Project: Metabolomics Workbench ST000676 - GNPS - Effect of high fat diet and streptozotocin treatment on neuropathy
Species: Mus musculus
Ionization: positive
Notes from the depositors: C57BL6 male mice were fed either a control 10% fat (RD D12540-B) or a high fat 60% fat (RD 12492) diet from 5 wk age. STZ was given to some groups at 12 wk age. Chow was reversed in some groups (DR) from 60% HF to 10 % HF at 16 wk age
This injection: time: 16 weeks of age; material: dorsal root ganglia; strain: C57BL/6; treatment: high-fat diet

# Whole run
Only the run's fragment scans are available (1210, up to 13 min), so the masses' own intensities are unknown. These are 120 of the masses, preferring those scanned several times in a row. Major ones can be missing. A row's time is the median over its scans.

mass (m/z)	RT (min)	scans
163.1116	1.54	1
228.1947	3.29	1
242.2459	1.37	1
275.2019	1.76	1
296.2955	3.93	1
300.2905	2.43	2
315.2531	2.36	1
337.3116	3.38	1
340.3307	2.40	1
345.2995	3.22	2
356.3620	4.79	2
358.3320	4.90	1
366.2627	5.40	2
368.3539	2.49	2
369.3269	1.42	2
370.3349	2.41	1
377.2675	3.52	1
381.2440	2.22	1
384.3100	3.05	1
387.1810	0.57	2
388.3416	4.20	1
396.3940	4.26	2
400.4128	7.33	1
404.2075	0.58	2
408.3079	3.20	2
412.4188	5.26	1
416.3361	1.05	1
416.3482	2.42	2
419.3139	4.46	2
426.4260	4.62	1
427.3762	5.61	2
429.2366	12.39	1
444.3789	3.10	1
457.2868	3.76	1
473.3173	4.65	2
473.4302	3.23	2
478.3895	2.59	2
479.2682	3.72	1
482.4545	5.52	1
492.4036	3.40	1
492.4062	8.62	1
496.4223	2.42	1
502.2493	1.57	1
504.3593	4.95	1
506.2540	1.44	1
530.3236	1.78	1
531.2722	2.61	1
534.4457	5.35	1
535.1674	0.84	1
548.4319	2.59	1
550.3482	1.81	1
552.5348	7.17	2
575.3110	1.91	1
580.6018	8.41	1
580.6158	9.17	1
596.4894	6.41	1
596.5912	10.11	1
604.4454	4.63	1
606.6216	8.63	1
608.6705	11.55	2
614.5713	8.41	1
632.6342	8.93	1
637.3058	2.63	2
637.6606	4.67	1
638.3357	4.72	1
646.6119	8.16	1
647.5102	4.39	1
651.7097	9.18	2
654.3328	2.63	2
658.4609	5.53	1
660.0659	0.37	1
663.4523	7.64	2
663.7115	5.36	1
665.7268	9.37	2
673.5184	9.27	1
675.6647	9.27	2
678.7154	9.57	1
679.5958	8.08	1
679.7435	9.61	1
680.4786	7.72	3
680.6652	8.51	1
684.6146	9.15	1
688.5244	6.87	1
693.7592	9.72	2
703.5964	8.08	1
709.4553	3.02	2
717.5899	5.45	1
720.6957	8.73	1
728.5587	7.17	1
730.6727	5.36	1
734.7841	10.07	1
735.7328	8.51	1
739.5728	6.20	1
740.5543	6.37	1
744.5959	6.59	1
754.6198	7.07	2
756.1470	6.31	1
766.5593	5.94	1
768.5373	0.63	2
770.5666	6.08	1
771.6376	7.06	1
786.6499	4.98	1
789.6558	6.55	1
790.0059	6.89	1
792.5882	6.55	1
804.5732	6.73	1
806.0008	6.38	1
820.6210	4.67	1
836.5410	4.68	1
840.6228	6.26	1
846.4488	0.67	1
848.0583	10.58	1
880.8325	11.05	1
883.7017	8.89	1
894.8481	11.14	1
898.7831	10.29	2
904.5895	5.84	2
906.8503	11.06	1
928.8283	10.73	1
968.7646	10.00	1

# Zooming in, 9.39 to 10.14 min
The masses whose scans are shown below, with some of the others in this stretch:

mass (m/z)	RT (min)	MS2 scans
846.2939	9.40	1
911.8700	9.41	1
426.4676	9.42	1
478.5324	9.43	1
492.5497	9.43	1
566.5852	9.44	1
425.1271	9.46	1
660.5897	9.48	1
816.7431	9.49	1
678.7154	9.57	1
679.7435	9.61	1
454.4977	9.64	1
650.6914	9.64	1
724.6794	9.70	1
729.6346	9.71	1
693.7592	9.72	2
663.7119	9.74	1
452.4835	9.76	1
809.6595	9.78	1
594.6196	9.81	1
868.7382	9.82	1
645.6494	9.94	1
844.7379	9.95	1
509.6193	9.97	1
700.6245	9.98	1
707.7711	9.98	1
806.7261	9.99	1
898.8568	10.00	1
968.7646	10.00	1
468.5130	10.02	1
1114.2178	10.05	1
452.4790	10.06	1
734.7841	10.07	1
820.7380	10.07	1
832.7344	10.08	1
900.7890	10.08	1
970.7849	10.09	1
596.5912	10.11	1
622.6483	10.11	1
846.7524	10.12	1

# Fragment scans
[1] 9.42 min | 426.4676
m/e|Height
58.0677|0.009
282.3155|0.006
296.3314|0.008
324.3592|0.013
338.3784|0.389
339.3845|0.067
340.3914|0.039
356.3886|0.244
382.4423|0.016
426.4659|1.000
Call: Composition C28H60NO+; not identified further. Confidence 0.98.
Annotated peaks:
- 426.4659 = precursor
- 356.3886 = C23H50NO+ (loss of C5H10)
- 340.3914 = C23H50N+ (loss of C5H10O)
- 338.3784 = C23H48N+ (loss of C5H12O)

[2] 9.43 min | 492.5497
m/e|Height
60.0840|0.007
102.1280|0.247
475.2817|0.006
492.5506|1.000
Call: Composition C34H70N+; not identified further. Confidence 0.92. Likely class: Organonitrogen compounds.
Annotated peaks:
- 492.5506 = precursor
- 102.1280 = C6H16N+
Possible structures for C34H69N [M+H]+ (probability):
- 23% CCCCCCCCCC(CCCCCCCC1CC1CCCCCCCC)N(C)CCC(C)C
- 77% something else

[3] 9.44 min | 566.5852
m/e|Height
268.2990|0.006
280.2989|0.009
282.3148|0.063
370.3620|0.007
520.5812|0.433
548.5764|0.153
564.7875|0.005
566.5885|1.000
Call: C37H76NO2+; most likely C37H75NO2 as [M+H]+. No structure assigned. Confidence 0.96.
Annotated peaks:
- 566.5885 = precursor
- 548.5764 = C37H74NO+ (loss of H2O)
- 520.5812 = C36H74N+ (loss of CH2O2)
- 282.3148 = C19H40N+

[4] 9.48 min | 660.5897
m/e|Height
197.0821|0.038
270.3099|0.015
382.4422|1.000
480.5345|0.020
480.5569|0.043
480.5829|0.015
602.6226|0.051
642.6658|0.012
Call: Formula candidates: C42H78NO4+, score 0.30.

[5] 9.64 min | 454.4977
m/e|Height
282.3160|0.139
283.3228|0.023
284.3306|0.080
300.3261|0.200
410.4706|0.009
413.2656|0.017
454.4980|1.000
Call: C30H64NO+; most likely C30H64NO as [M]+. No structure assigned. Confidence 0.78.
Annotated peaks:
- 454.4980 = precursor
- 410.4706 = C28H60N+ (loss of C2H4O)
- 300.3261 = C19H42NO+
- 284.3306 = C19H42N+
- 282.3160 = C19H40N+

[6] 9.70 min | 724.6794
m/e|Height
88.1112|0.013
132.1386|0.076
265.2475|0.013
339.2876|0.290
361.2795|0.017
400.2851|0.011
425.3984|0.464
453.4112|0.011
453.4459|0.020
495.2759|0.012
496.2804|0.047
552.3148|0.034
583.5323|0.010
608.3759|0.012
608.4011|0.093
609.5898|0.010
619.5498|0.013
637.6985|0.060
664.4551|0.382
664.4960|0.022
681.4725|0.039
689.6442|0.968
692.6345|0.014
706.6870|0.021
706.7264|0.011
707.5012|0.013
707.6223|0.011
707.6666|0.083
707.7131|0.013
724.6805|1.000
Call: Lipid: DG 18:1_24:0 (C45H86O5, [M+NH4]+).
Annotated peaks:
- 724.6805 = precursor
- 689.6442 = C45H85O4+ (loss of H2O + NH3)
- 425.3984 = C27H53O3+
- 339.2876 = C21H39O3+
- 132.1386 = C7H18NO+

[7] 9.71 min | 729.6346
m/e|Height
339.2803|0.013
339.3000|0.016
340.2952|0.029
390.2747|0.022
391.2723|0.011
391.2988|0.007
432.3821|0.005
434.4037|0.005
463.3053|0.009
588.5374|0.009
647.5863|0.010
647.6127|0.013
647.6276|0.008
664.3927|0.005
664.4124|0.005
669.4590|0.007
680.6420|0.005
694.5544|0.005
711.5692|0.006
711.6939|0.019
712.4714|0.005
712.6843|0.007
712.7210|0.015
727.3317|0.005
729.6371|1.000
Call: Appears at about the same time as scan 6, and together they fit one molecule, C45H86O5, as [M+NH4]+ there and [M+Na]+ here. The ion is then C45H86NaO5+.

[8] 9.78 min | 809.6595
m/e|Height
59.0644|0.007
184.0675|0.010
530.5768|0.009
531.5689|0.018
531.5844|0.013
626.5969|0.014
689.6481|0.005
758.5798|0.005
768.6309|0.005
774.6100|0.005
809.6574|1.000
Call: Best ion formula, uncertain: C50H90NaO6+. Another ion of the same compound would help confirm this.

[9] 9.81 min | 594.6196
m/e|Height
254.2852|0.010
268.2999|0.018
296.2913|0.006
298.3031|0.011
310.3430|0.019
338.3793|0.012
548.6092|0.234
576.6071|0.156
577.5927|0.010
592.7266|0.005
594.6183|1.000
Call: C39H80NO2+; most likely C39H79NO2 as [M+H]+. No structure assigned. Confidence 0.97. Likely class: Carboxylic acids and derivatives.
Annotated peaks:
- 594.6183 = precursor
- 577.5927 = C39H77O2+ (loss of NH3)
- 576.6071 = C39H78NO+ (loss of H2O)
- 548.6092 = C38H78N+ (loss of CH2O2)
- 338.3793 = C23H48N+
- 268.2999 = C18H38N+
- 254.2852 = C17H36N+

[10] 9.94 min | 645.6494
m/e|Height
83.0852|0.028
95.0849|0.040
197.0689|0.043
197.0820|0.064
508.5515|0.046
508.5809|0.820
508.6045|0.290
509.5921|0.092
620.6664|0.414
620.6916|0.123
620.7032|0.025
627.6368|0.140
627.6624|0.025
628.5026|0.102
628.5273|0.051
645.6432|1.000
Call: Reads as inorganic or metal-containing ion. Confidence 0.65.

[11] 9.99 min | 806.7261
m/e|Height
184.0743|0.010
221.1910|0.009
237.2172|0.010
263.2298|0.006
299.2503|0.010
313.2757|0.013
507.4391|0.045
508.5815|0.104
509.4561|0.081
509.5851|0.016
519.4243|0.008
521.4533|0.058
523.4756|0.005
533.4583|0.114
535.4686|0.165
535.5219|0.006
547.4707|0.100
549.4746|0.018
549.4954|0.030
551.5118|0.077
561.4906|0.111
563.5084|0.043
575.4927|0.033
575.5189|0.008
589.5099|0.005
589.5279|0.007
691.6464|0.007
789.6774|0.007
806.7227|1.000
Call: Composition C50H96NO6+; not identified further. Confidence 1.00.
Annotated peaks:
- 806.7227 = precursor
- 575.4927 = C36H65NO4+•
- 547.4707 = C35H63O4+
- 535.4686 = C34H63O4+
- 533.4583 = C34H61O4+
- 521.4533 = C33H61O4+
- 509.4561 = C32H61O4+
- 508.5815 = C35H74N+
- 507.4391 = C32H59O4+

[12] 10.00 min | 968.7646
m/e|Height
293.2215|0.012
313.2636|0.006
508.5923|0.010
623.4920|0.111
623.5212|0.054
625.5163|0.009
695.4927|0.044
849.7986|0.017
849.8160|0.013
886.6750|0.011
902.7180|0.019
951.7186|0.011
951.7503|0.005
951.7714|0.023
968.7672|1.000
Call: Composition C63H102NO6+; not identified further. Confidence 1.00. Likely class: Glycerolipids.
Annotated peaks:
- 968.7672 = precursor
- 902.7180 = C58H96NO6+ (loss of C5H6)
- 695.4927 = C46H65NO4+•
- 625.5163 = C41H69O4+
- 623.5212 = C38H71O6+
- 623.4920 = C40H65NO4+•

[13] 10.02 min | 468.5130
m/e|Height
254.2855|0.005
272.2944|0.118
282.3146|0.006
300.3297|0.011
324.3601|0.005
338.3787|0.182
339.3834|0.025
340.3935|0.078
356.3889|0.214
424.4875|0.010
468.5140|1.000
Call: C31H66NO+; most likely C31H66NO as [M]+. No structure assigned. Confidence 0.74. Likely class: Organonitrogen compounds.
Annotated peaks:
- 468.5140 = precursor
- 424.4875 = C29H62N+ (loss of C2H4O)
- 356.3889 = C23H50NO+
- 340.3935 = C23H50N+
- 338.3787 = C23H48N+
- 272.2944 = C17H38NO+

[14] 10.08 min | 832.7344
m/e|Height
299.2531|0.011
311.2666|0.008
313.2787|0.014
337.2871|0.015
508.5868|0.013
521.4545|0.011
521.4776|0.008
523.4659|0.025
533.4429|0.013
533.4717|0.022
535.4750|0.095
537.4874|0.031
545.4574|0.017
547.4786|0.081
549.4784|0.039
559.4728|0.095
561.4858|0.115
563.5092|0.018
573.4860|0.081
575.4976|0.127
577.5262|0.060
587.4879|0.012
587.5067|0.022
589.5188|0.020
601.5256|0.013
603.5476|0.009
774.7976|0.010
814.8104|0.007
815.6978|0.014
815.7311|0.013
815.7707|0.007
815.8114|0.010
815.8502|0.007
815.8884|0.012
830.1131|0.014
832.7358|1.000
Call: Composition C52H98NO6+; not identified further. Confidence 1.00. Likely class: Glycerolipids.
Annotated peaks:
- 832.7358 = precursor
- 815.7311 = C52H97NO5+•
- 589.5188 = C38H69O4+
- 573.4860 = C37H65O4+
- 561.4858 = C36H65O4+
- 559.4728 = C36H63O4+
- 545.4574 = C35H61O4+
- 537.4874 = C34H65O4+
- 533.4429 = C33H59NO4+•
- 521.4545 = C33H61O4+
- 337.2871 = C25H37+

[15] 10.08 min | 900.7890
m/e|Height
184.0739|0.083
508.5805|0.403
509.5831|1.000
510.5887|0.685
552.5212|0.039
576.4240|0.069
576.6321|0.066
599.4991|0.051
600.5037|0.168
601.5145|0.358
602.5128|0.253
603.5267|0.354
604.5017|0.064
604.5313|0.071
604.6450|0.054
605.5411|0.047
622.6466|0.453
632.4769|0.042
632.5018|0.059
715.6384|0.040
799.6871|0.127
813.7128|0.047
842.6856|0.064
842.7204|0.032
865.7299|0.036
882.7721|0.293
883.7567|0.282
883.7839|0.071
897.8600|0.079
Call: Best ion formula, uncertain: C57H104NO6+. The selected precursor is its M+2 isotope peak.

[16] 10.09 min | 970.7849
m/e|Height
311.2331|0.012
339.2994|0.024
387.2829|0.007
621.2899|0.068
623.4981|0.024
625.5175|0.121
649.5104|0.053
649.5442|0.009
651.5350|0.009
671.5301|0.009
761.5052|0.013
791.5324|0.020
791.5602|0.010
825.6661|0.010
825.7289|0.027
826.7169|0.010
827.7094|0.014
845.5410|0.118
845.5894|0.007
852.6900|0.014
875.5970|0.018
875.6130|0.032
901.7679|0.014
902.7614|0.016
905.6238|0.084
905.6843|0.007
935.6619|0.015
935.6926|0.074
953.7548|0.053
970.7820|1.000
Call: C63H104NO6+; most likely C63H100O6 as [M+NH4]+. No structure assigned.

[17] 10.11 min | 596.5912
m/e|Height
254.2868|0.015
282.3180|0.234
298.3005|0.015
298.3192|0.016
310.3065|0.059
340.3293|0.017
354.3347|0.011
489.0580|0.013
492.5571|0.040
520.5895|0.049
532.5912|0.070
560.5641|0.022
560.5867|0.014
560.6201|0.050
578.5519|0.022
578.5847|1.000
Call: Reads as inorganic or metal-containing ion. Confidence 0.65.

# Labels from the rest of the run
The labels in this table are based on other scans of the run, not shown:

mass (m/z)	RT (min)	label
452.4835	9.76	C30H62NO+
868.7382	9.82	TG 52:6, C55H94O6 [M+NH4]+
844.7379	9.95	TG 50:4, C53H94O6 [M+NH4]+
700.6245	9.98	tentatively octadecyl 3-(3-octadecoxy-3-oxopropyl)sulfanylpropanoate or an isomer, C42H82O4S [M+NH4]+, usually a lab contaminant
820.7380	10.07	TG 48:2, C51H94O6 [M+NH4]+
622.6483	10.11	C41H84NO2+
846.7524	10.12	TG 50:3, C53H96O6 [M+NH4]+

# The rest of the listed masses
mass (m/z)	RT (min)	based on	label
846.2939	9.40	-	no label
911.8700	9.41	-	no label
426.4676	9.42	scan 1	C28H60NO+
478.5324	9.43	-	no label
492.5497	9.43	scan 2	C34H70N+
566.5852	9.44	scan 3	probably C37H75NO2 [M+H]+
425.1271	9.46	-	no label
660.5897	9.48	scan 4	no label
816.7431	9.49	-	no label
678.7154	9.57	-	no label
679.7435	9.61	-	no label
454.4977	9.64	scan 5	probably C30H64NO [M]+
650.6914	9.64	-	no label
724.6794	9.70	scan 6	DG 18:1_24:0, C45H86O5 [M+NH4]+
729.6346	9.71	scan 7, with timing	probably [M+Na]+ of the molecule that gives 724.6794 (DG 18:1_24:0)
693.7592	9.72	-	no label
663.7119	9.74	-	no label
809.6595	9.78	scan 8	tentatively C50H90NaO6+
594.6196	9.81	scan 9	probably C39H79NO2 [M+H]+
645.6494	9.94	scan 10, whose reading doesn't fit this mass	no label
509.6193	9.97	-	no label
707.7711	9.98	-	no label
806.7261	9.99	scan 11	C50H96NO6+
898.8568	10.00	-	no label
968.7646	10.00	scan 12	C63H102NO6+
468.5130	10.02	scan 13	probably C31H66NO [M]+
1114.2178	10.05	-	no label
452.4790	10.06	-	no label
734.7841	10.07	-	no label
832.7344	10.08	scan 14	C52H98NO6+
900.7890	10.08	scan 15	perhaps an isotope peak of C57H104NO6+
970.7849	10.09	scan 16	probably C63H100O6 [M+NH4]+
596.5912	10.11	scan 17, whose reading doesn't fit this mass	no label

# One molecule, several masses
- At 9.70 min, 2 masses probably come from one molecule, DG 18:1_24:0 (C45H86O5): 724.6794 [M+NH4]+ and 729.6346 [M+Na]+.